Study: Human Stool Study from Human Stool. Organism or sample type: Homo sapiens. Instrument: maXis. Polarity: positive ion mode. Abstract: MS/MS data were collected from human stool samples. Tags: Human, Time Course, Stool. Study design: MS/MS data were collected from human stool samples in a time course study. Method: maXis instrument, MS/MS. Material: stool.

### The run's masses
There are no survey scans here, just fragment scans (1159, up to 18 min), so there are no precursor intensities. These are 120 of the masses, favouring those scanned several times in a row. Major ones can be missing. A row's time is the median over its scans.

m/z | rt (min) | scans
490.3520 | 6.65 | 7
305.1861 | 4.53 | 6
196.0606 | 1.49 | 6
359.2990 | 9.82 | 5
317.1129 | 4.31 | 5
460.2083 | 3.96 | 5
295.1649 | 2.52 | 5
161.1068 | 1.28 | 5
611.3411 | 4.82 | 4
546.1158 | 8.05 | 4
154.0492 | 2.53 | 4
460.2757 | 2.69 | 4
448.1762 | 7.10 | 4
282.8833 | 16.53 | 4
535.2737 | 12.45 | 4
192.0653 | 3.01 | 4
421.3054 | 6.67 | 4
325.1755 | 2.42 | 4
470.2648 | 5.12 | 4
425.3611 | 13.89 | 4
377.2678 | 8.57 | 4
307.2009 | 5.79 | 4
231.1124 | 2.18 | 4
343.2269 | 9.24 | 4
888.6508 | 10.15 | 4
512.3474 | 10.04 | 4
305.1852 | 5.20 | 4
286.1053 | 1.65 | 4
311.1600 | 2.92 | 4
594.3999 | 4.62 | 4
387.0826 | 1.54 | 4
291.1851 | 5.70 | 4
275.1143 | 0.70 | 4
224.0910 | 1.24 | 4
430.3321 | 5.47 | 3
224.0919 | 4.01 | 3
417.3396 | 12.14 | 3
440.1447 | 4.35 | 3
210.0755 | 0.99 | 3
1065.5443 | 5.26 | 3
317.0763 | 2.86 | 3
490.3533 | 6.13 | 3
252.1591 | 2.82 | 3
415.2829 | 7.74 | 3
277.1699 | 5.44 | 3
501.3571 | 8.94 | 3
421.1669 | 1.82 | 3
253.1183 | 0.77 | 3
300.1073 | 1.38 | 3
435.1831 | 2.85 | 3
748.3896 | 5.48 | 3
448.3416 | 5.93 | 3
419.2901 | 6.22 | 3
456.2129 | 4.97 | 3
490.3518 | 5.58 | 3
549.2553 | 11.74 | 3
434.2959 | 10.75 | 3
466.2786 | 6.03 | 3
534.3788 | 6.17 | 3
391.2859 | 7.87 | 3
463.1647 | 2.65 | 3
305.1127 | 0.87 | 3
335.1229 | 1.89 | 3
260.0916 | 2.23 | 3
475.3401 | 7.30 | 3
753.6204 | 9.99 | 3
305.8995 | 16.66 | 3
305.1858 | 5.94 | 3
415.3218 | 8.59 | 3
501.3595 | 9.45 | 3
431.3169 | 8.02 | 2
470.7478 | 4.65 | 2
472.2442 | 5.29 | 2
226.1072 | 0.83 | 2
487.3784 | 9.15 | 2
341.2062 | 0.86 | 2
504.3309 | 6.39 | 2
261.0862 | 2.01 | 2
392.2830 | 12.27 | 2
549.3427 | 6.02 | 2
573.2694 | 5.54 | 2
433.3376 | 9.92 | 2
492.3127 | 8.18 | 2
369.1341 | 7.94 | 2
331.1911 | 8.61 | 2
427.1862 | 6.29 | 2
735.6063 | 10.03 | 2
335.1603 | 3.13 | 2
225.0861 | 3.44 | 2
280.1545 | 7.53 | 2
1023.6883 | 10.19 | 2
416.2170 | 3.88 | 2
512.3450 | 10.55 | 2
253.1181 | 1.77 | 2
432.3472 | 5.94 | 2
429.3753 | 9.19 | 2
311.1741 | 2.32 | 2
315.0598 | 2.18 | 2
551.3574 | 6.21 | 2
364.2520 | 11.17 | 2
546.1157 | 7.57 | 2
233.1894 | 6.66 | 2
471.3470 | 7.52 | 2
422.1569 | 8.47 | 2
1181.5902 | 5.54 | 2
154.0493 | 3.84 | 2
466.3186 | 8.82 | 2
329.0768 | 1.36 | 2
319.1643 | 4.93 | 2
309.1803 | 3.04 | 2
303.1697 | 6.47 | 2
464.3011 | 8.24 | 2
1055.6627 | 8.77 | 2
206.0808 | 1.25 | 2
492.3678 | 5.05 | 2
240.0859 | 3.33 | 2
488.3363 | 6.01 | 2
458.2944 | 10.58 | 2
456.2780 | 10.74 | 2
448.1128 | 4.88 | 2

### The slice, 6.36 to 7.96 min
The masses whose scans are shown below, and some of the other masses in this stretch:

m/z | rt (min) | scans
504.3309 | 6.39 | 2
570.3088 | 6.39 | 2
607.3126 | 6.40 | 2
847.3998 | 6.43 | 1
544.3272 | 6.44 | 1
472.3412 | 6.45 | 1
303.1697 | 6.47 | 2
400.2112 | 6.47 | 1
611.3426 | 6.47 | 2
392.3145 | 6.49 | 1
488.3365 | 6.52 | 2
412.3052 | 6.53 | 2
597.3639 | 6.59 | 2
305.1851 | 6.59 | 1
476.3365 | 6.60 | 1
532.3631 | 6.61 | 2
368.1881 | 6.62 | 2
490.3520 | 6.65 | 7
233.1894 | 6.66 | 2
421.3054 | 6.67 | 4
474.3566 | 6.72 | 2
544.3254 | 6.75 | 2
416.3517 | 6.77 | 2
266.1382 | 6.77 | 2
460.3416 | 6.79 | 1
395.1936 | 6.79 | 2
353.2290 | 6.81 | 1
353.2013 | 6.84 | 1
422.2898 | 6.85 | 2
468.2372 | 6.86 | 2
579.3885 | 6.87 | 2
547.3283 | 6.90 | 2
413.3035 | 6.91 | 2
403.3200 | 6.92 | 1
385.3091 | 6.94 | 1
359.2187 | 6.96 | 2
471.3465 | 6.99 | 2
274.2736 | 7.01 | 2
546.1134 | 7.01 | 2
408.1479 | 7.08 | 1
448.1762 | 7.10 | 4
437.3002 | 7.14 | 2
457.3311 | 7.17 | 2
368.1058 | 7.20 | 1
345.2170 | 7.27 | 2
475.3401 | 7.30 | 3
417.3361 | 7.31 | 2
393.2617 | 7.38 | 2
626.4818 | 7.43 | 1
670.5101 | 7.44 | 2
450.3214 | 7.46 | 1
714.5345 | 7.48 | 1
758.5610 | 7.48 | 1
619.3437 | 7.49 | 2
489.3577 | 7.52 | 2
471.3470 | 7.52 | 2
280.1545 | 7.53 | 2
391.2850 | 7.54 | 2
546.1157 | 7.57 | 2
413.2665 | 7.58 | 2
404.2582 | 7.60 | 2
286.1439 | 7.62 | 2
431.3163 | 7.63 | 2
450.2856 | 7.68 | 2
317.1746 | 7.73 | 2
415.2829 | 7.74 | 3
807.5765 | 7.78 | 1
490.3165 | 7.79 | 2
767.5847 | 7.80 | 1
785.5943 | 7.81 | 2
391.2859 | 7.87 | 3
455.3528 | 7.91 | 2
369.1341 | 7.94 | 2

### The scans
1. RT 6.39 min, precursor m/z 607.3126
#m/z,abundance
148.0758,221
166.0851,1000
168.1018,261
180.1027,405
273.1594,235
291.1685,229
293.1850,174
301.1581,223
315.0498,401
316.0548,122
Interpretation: Ion formula probably C33H43N4O7+. Likely class: Tetrapyrroles and derivatives.
Peak assignments: 301.1581: C22H21O+; 293.1850: C16H25N2O3+; 291.1685: C16H23N2O3+; 273.1594: C16H21N2O2+; 180.1027: C10H14NO2+; 168.1018: C9H14NO2+; 166.0851: C9H12NO2+; 148.0758: C9H10NO+

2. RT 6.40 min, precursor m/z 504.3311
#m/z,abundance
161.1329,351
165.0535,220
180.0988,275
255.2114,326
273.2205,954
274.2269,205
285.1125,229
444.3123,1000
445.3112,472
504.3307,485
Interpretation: Ion C29H46NO6+, likely [M+H]+ of C29H45NO6; structure open. Likely class: Steroids and steroid derivatives.
Peak assignments: 504.3307: C29H46NO6+ (precursor); 444.3123: C27H42NO4+; 274.2269: C19H30O+•; 273.2205: C19H29O+; 255.2114: C19H27+; 165.0535: C9H9O3+; 161.1329: C12H17+
Ranked candidates for C29H45NO6 [M+H]+: CC(=O)OC1CC(C(=O)O)CNC12OC1CC3C4CCC5CC(O)CCC5(C)C4CCC3(C)C1C2C (in silico) 11%; none of these 89%

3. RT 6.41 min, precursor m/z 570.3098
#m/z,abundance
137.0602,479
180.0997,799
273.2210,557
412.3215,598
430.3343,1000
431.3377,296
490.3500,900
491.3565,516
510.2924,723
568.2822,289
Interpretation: Ion formula probably C29H48NO8S+.
Peak assignments: 490.3500: C29H48NO5+; 273.2210: C19H29O+; 137.0602: C8H9O2+

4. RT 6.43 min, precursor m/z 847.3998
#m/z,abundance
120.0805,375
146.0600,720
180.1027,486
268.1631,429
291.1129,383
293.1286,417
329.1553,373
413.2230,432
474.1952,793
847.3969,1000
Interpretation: Low-mass fragments fit 120.0805 C8H10N+. Often a marker: 120.0805 (phenylalanine immonium); isomers are possible. No confident formula. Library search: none.

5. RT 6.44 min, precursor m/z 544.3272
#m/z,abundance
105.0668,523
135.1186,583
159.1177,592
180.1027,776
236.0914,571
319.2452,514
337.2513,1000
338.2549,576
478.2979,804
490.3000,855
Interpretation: Ion formula probably C31H46NO7+.

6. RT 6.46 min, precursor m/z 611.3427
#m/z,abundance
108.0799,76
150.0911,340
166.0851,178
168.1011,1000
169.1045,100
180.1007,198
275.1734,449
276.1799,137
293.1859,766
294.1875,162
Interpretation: Ion C33H47N4O7+, likely [M+H]+ of C33H46N4O7; structure open. Likely class: Tetrapyrroles and derivatives.
Peak assignments: 293.1859: C16H25N2O3+; 276.1799: C13H26NO5+; 275.1734: C16H23N2O2+; 180.1007: C10H14NO2+; 168.1011: C9H14NO2+; 166.0851: C9H12NO2+; 150.0911: C9H12NO+; 108.0799: C7H10N+

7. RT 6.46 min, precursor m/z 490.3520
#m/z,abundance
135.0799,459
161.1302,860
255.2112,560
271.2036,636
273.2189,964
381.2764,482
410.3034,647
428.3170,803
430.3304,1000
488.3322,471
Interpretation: Ion C29H48NO5+, likely [M+H]+ of C29H47NO5; structure open. Likely class: Steroids and steroid derivatives.
Peak assignments: 430.3304: C27H44NO3+; 428.3170: C27H42NO3+; 410.3034: C27H40NO2+; 381.2764: C26H37O2+; 273.2189: C19H29O+; 271.2036: C19H27O+; 255.2112: C19H27+; 135.0799: C9H11O+
Ranked candidates for C29H47NO5 [M+H]+: CC(=O)OC1CC(CO)CNC12OC1CC3C4CCC5CC(O)CCC5(C)C4CCC3(C)C1C2C (in silico) 10%; CC(=O)OC1CCC2(C)C(CCC3C2CCC2(C)C3CC3OC4(NCC(CO)CC4O)C(C)C32)C1 (in silico) 3%; none of these 87%

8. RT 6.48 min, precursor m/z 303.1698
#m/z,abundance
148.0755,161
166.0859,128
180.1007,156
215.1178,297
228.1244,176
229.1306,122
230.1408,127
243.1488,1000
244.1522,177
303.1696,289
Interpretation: Tentatively CCC1=C(C)C(=O)NC1=Cc1[nH]c(C)c(CCC(=O)O)c1C or a related isomer (C17H22N2O3, [M+H]+). Likely class: Tetrapyrroles and derivatives.
Peak assignments: 303.1696: C17H23N2O3+ (precursor); 243.1488: C15H19N2O+; 230.1408: C14H18N2O+•; 228.1244: C14H16N2O+•; 215.1178: C13H15N2O+; 180.1007: C10H14NO2+; 166.0859: C9H12NO2+; 148.0755: C9H10NO+
Ranked candidates for C17H22N2O3 [M+H]+: CCC1=C(C)C(=O)NC1=Cc1[nH]c(C)c(CCC(=O)O)c1C 10%; CCC1=C(CC)C(=Cc2[nH]cc(CCC(=O)O)c2C)NC1=O 4%; CCC1=C(C)C(=O)NC1=Cc1cc(C)c(CCCC(=O)O)[nH]1 3%; none of these 83%

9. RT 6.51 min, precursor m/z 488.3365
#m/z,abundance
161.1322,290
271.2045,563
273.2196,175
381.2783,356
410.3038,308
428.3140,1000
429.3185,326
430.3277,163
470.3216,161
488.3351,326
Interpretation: Ion C29H46NO5+, likely [M+H]+ of C29H45NO5; structure open. Likely class: Steroids and steroid derivatives.
Peak assignments: 488.3351: C29H46NO5+ (precursor); 428.3140: C27H42NO3+; 410.3038: C27H40NO2+; 381.2783: C26H37O2+; 273.2196: C19H29O+; 271.2045: C19H27O+; 161.1322: C12H17+

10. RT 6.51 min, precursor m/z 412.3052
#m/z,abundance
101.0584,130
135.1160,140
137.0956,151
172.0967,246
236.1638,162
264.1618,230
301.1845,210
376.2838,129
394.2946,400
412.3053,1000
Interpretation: Ion formula probably C23H42NO5+.

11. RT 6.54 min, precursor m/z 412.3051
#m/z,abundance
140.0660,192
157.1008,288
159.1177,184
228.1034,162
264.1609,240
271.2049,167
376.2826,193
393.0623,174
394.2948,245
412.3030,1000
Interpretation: Ion formula probably C23H42NO5+.

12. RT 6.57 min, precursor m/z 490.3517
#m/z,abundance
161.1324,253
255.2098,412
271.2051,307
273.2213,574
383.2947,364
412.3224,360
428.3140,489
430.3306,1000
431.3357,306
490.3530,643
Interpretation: Ion C29H48NO5+, likely [M+H]+ of C29H47NO5; structure open. Likely class: Steroids and steroid derivatives.
Peak assignments: 490.3530: C29H48NO5+ (precursor); 430.3306: C27H44NO3+; 428.3140: C27H42NO3+; 412.3224: C27H42NO2+; 383.2947: C26H39O2+; 273.2213: C19H29O+; 271.2051: C19H27O+; 255.2098: C19H27+; 161.1324: C12H17+
Ranked candidates for C29H47NO5 [M+H]+: CC(=O)OC1CC(CO)CNC12OC1CC3C4CCC5CC(O)CCC5(C)C4CCC3(C)C1C2C (in silico) 10%; CC(=O)OC1CCC2(C)C(CCC3C2CCC2(C)C3CC3OC4(NCC(CO)CC4O)C(C)C32)C1 (in silico) 3%; none of these 87%

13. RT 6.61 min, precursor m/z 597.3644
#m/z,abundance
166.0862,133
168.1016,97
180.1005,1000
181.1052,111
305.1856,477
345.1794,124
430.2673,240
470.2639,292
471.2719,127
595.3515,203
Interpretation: [M+H]+ of C33H48N4O6, probably Stercobilinogen, CCC1C(=O)NC(Cc2[nH]c(Cc3[nH]c(CC4NC(=O)C(C)C4CC)c(C)c3CCC(=O)O)c(CCC(=O)O)c2C)C1C. Likely class: Tetrapyrroles and derivatives.
Peak assignments: 471.2719: C28H39O6+; 470.2639: C26H36N3O5+; 430.2673: C24H36N3O4+; 345.1794: C19H25N2O4+; 305.1856: C17H25N2O3+; 168.1016: C9H14NO2+; 166.0862: C9H12NO2+
Ranked candidates for C33H48N4O6 [M+H]+: Stercobilinogen, CCC1C(=O)NC(Cc2[nH]c(Cc3[nH]c(CC4NC(=O)C(C)C4CC)c(C)c3CCC(=O)O)c(CCC(=O)O)c2C)C1C 72%; none of these 28%

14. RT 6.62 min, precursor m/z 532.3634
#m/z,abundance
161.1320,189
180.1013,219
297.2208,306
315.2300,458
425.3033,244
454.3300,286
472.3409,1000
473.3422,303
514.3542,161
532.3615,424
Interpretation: Ion formula probably C31H50NO6+.
Peak assignments: 532.3615: C31H50NO6+ (precursor); 514.3542: C31H48NO5+; 472.3409: C29H46NO4+; 454.3300: C29H44NO3+; 425.3033: C28H41O3+; 315.2300: C21H31O2+; 297.2208: C21H29O+; 180.1013: C10H14NO2+; 161.1320: C12H17+

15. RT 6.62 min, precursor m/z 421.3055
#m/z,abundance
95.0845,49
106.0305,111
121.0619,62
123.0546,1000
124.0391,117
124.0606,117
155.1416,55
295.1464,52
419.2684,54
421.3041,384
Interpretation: Tentative formulas, best first: C24H41N2O4+ 0.21. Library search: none.

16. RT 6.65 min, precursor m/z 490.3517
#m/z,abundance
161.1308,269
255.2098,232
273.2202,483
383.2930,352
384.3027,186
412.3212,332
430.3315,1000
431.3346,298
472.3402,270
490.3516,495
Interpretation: Ion C29H48NO5+, likely [M+H]+ of C29H47NO5; structure open. Likely class: Steroids and steroid derivatives.
Peak assignments: 490.3516: C29H48NO5+ (precursor); 472.3402: C29H46NO4+; 430.3315: C27H44NO3+; 412.3212: C27H42NO2+; 384.3027: C26H40O2+•; 383.2930: C26H39O2+; 273.2202: C19H29O+; 255.2098: C19H27+
Ranked candidates for C29H47NO5 [M+H]+: CC(=O)OC1CC(CO)CNC12OC1CC3C4CCC5CC(O)CCC5(C)C4CCC3(C)C1C2C (in silico) 15%; CC(=O)OC1CCC2(C)C(CCC3C2CCC2(C)C3CC3OC4(NCC(CO)CC4O)C(C)C32)C1 (in silico) 3%; none of these 82%

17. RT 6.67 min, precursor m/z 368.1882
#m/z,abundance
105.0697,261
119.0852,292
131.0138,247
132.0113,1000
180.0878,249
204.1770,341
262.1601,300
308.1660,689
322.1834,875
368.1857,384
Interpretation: Ion C19H30NO4S+, likely [M+H]+ of C19H29NO4S; structure open. This scan alone may not settle the call.
Peak assignments: 368.1857: C19H30NO4S+ (precursor); 322.1834: C18H28NO2S+; 308.1660: C17H26NO2S+; 204.1770: C11H26NS+; 132.0113: C4H6NO2S+; 119.0852: C9H11+; 105.0697: C8H9+

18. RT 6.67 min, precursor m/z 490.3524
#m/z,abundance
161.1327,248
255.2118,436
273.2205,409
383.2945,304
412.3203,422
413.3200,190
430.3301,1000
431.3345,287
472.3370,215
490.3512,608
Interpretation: Ion C29H48NO5+, likely [M+H]+ of C29H47NO5; structure open. Likely class: Steroids and steroid derivatives.
Peak assignments: 490.3512: C29H48NO5+ (precursor); 430.3301: C27H44NO3+; 412.3203: C27H42NO2+; 383.2945: C26H39O2+; 273.2205: C19H29O+; 255.2118: C19H27+; 161.1327: C12H17+
Ranked candidates for C29H47NO5 [M+H]+: CC(=O)OC1CC(CO)CNC12OC1CC3C4CCC5CC(O)CCC5(C)C4CCC3(C)C1C2C (in silico) 15%; CC(=O)OC1CCC2(C)C(CCC3C2CCC2(C)C3CC3OC4(NCC(CO)CC4O)C(C)C32)C1 (in silico) 3%; none of these 82%

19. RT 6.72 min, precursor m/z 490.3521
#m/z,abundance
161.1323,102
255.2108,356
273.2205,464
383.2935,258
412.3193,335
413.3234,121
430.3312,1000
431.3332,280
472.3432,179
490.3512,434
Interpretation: Ion C29H48NO5+, likely [M+H]+ of C29H47NO5; structure open. Likely class: Steroids and steroid derivatives.
Peak assignments: 490.3512: C29H48NO5+ (precursor); 472.3432: C29H46NO4+; 430.3312: C27H44NO3+; 412.3193: C27H42NO2+; 383.2935: C26H39O2+; 273.2205: C19H29O+; 255.2108: C19H27+; 161.1323: C12H17+
Ranked candidates for C29H47NO5 [M+H]+: CC(=O)OC1CC(CO)CNC12OC1CC3C4CCC5CC(O)CCC5(C)C4CCC3(C)C1C2C (in silico) 15%; CC(=O)OC1CCC2(C)C(CCC3C2CCC2(C)C3CC3OC4(NCC(CO)CC4O)C(C)C32)C1 (in silico) 3%; none of these 82%

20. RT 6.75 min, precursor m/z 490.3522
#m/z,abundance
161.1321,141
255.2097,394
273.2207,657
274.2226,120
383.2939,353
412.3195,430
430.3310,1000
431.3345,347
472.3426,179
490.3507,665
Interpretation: Ion C29H48NO5+, likely [M+H]+ of C29H47NO5; structure open. Likely class: Steroids and steroid derivatives.
Peak assignments: 490.3507: C29H48NO5+ (precursor); 472.3426: C29H46NO4+; 430.3310: C27H44NO3+; 412.3195: C27H42NO2+; 383.2939: C26H39O2+; 273.2207: C19H29O+; 255.2097: C19H27+; 161.1321: C12H17+
Ranked candidates for C29H47NO5 [M+H]+: CC(=O)OC1CC(CO)CNC12OC1CC3C4CCC5CC(O)CCC5(C)C4CCC3(C)C1C2C (in silico) 15%; CC(=O)OC1CCC2(C)C(CCC3C2CCC2(C)C3CC3OC4(NCC(CO)CC4O)C(C)C32)C1 (in silico) 3%; none of these 82%

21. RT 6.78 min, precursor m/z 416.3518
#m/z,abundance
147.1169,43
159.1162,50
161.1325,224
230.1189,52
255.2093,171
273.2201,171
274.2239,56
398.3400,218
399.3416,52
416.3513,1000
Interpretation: Tentative: Tomatidine (C27H45NO2, [M+H]+), CC1CCC2(NC1)OC1CC3C4CCC5CC(O)CCC5(C)C4CCC3(C)C1C2C, or a close isomer. Compound class: Lipids and lipid-like molecules / Steroids and steroid derivatives.
Peak assignments: 416.3513: C27H46NO2+ (precursor); 398.3400: C27H44NO+; 273.2201: C19H29O+; 255.2093: C19H27+; 161.1325: C12H17+; 159.1162: C12H15+; 147.1169: C11H15+

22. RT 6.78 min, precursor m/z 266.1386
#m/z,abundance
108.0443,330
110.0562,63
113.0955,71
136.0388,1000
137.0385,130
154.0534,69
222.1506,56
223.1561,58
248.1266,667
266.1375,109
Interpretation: The ion is C14H20NO4+. Likely class: Benzene and substituted derivatives.
Peak assignments: 266.1375: C14H20NO4+ (precursor); 248.1266: C14H18NO3+; 136.0388: C7H6NO2+; 113.0955: C7H13O+; 108.0443: C6H6NO+

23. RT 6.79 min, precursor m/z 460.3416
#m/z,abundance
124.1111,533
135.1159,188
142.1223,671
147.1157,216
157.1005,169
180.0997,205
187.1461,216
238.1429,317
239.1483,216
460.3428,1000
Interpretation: Ion formula probably C28H46NO4+. This scan alone may not settle the call.
Peak assignments: 460.3428: C28H46NO4+ (precursor); 238.1429: C13H20NO3+; 157.1005: C12H13+; 147.1157: C11H15+; 142.1223: C8H16NO+; 135.1159: C10H15+; 124.1111: C8H14N+

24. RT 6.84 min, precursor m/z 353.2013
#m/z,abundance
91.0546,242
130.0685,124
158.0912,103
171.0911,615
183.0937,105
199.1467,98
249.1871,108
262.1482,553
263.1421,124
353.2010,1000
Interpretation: Low-mass fragments fit 171.0911 C11H11N2+, 91.0546 C7H7+. Often a marker: 91.0546 (benzyl or tropylium); isomers are possible. No confident formula. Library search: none.

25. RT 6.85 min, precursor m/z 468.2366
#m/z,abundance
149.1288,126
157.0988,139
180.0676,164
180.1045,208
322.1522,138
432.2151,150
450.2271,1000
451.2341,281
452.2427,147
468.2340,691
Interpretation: Mass differences fit H2O to 450.2271, 2 H2O to 432.2151. No confident formula. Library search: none.

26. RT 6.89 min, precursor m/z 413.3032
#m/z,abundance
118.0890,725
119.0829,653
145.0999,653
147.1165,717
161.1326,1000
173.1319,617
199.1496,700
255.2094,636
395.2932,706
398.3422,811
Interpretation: Ion formula probably C27H41O3+. This scan alone may not settle the call. Some main peaks are unassigned, so the spectrum may be mixed.

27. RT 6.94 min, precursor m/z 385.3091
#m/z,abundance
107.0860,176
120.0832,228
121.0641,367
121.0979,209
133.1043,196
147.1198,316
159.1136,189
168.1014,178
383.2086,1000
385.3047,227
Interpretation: Ion formula probably C26H41O2+. This ion alone may not settle the call. Some main peaks are unassigned, so the spectrum may be mixed.

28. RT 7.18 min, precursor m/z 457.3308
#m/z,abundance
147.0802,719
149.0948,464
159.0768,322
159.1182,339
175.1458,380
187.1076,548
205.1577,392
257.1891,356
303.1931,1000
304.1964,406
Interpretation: Ion formula probably C29H45O4+.

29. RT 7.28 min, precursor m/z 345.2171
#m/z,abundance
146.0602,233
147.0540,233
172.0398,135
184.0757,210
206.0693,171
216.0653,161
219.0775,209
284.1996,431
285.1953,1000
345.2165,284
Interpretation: Ion C20H29N2O3+, likely [M+H]+ of C20H28N2O3; structure open.
Peak assignments: 345.2165: C20H29N2O3+ (precursor); 285.1953: C18H25N2O+; 284.1996: C19H26NO+; 219.0775: C11H11N2O3+; 216.0653: C12H10NO3+; 206.0693: C10H10N2O3+•; 184.0757: C12H10NO+; 172.0398: C10H6NO2+; 147.0540: C8H7N2O+; 146.0602: C9H8NO+

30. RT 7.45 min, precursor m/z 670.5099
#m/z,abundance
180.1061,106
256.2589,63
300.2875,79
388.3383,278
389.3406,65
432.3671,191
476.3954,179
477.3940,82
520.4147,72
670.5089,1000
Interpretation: Tentative formulas, best first: C38H72NO6S+ 0.21. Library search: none.

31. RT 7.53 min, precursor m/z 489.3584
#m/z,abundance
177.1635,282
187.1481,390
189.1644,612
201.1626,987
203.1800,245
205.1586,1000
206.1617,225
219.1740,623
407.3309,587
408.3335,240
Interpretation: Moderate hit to euscaphic acid, CC1CCC2(C(=O)O)CCC3(C)C(=CCC4C5(C)CC(O)C(O)C(C)(C)C5CCC43C)C2C1(C)O; C30H48O5 as [M+H]+. The formula is firmer than the structure. Class: Prenol lipids.
Peak assignments: 407.3309: C29H43O+; 219.1740: C15H23O+; 205.1586: C14H21O+; 201.1626: C15H21+; 189.1644: C14H21+; 187.1481: C14H19+; 177.1635: C13H21+

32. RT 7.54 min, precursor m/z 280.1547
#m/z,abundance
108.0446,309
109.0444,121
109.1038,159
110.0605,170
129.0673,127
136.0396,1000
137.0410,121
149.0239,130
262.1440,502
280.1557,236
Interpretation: The ion is C15H22NO4+. Likely class: Benzene and substituted derivatives.
Peak assignments: 280.1557: C15H22NO4+ (precursor); 262.1440: C15H20NO3+; 149.0239: C8H5O3+; 136.0396: C7H6NO2+; 110.0605: C6H8NO+; 108.0446: C6H6NO+

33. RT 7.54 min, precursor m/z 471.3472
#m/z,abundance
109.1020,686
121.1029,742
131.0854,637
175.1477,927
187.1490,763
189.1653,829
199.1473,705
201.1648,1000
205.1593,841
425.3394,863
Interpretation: The ion is C30H47O4+. Likely class: Prenol lipids.
Peak assignments: 425.3394: C29H45O2+; 205.1593: C14H21O+; 201.1648: C15H21+; 199.1473: C15H19+; 187.1490: C14H19+; 175.1477: C13H19+; 131.0854: C10H11+; 109.1020: C8H13+

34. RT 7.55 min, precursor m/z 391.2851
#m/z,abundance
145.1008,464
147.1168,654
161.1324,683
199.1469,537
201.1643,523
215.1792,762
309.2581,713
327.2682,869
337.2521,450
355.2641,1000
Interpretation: Level 2: 12-Ketolithocholic acid | C24H38O4 | [M+H]+ | CC(CCC(=O)O)C1CCC2C3CCC4CC(O)CCC4(C)C3CC(=O)C12C No standard was run, so an isomer is possible. Compound class: Lipids and lipid-like molecules / Steroids and steroid derivatives.
Peak assignments: 355.2641: C24H35O2+; 337.2521: C24H33O+; 327.2682: C23H35O+; 309.2581: C23H33+; 215.1792: C16H23+; 201.1643: C15H21+; 199.1469: C15H19+; 161.1324: C12H17+; 147.1168: C11H15+; 145.1008: C11H13+

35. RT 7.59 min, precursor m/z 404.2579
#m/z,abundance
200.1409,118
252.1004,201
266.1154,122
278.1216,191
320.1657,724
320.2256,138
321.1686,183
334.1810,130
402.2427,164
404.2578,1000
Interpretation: No confident formula. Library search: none.

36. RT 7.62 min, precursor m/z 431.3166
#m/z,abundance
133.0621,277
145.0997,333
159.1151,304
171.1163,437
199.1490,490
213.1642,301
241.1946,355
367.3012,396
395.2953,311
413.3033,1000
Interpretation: The ion is C27H43O4+. Likely class: Steroids and steroid derivatives.
Peak assignments: 413.3033: C27H41O3+; 395.2953: C27H39O2+; 367.3012: C26H39O+; 241.1946: C18H25+; 213.1642: C16H21+; 199.1490: C15H19+; 171.1163: C13H15+

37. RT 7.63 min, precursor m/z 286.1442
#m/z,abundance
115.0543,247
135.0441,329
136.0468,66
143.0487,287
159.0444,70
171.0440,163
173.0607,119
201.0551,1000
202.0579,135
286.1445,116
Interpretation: C17H19NO3, [M+H]+: Piperine or an isomer (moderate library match). C1CCCCN1C(=O)C=CC=Cc1ccc2c(c1)OCO2. (Alkaloids and derivatives).
Peak assignments: 286.1445: C17H20NO3+ (precursor); 201.0551: C12H9O3+; 173.0607: C11H9O2+; 171.0440: C11H7O2+; 159.0444: C10H7O2+; 143.0487: C10H7O+; 135.0441: C8H7O2+; 115.0543: C9H7+

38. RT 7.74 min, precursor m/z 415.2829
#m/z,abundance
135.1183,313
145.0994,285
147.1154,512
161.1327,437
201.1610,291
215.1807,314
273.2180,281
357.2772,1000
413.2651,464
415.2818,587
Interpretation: The ion is C24H40NaO4+. Likely class: Steroids and steroid derivatives.
Peak assignments: 415.2818: C24H40NaO4+ (precursor); 273.2180: C17H30NaO+; 215.1807: C16H23+; 161.1327: C12H17+

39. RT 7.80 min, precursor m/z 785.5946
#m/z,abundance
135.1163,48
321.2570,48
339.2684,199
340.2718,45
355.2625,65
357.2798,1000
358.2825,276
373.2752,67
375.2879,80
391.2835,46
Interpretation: The ion is C48H81O8+. Likely class: Steroids and steroid derivatives.
Peak assignments: 391.2835: C24H39O4+; 375.2879: C24H39O3+; 373.2752: C24H37O3+; 357.2798: C24H37O2+; 355.2625: C24H35O2+; 339.2684: C24H35O+; 321.2570: C24H33+; 135.1163: C10H15+

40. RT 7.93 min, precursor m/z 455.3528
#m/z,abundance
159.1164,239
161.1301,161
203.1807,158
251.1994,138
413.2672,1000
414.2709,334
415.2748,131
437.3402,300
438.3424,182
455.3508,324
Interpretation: The ion is C30H47O3+. Some main peaks are unassigned, so the spectrum may be mixed.

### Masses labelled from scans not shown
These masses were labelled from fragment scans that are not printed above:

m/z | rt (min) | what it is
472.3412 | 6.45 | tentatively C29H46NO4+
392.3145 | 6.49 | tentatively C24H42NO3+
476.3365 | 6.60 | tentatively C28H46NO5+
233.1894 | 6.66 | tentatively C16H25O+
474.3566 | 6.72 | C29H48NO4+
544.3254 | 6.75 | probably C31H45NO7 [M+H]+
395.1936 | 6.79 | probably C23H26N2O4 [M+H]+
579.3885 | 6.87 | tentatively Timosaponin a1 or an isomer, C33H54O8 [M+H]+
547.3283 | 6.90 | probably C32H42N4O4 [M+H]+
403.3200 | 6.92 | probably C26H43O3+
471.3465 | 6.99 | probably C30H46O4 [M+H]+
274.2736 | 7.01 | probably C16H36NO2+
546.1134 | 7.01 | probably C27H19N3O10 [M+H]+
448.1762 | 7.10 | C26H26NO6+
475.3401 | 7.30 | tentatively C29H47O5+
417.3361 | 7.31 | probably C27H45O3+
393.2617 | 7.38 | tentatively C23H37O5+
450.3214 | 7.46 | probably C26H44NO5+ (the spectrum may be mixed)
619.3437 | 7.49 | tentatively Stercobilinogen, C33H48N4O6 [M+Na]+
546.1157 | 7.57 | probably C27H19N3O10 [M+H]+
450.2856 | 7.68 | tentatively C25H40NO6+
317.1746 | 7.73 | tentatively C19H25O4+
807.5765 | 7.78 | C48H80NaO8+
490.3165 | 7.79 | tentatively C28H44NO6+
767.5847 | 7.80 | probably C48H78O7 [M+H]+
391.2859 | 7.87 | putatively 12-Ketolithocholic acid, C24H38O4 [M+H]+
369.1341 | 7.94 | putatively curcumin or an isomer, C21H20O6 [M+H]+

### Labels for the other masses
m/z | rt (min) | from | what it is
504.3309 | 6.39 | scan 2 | probably C29H45NO6 [M+H]+
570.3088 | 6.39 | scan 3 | tentatively C29H48NO8S+
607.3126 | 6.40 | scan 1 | tentatively C33H43N4O7+
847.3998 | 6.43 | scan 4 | unknown
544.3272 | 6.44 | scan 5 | tentatively C31H46NO7+
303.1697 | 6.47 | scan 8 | tentatively CCC1=C(C)C(=O)NC1=Cc1[nH]c(C)c(CCC(=O)O)c1C or an isomer, C17H22N2O3 [M+H]+
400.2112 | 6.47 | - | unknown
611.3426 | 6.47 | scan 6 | probably C33H46N4O7 [M+H]+
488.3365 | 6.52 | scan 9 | probably C29H45NO5 [M+H]+
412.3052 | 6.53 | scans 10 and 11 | tentatively C23H42NO5+
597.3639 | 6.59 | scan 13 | likely Stercobilinogen, C33H48N4O6 [M+H]+
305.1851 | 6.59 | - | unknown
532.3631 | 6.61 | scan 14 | tentatively C31H50NO6+
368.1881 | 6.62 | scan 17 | probably C19H29NO4S [M+H]+
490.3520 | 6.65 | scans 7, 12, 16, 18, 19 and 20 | probably C29H47NO5 [M+H]+
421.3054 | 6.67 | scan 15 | unknown
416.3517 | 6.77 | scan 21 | tentatively Tomatidine or an isomer, C27H45NO2 [M+H]+
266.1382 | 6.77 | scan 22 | C14H20NO4+
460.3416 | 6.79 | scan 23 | tentatively C28H46NO4+
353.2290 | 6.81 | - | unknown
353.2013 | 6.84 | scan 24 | unknown
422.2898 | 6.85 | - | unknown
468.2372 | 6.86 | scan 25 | unknown
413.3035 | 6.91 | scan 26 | tentatively C27H41O3+ (the spectrum may be mixed)
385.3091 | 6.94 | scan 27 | tentatively C26H41O2+ (the spectrum may be mixed)
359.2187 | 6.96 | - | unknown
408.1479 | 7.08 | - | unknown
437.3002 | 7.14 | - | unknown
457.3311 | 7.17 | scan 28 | tentatively C29H45O4+
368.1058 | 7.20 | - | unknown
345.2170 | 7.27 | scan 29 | probably C20H28N2O3 [M+H]+
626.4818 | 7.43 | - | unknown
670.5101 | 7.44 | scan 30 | unknown
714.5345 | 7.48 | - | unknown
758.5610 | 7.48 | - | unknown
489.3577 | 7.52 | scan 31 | tentatively euscaphic acid or an isomer, C30H48O5 [M+H]+
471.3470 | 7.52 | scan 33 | C30H47O4+
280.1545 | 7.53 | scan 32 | C15H22NO4+
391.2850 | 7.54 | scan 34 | putatively 12-Ketolithocholic acid, C24H38O4 [M+H]+
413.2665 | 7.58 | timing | probably [M+Na]+ of the molecule that gives 391.2850 (putatively 12-Ketolithocholic acid)
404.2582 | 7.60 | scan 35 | unknown
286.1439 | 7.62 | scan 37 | tentatively Piperine or an isomer, C17H19NO3 [M+H]+
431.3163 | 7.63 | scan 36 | C27H43O4+
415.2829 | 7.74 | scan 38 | C24H40NaO4+
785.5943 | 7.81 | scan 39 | C48H81O8+
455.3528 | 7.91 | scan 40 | probably C30H47O3+ (the spectrum may be mixed)

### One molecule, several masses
- At 7.54 min, 2 masses probably come from one molecule, putatively 12-Ketolithocholic acid (C24H38O4): 391.2850 [M+H]+ and 413.2665 [M+Na]+.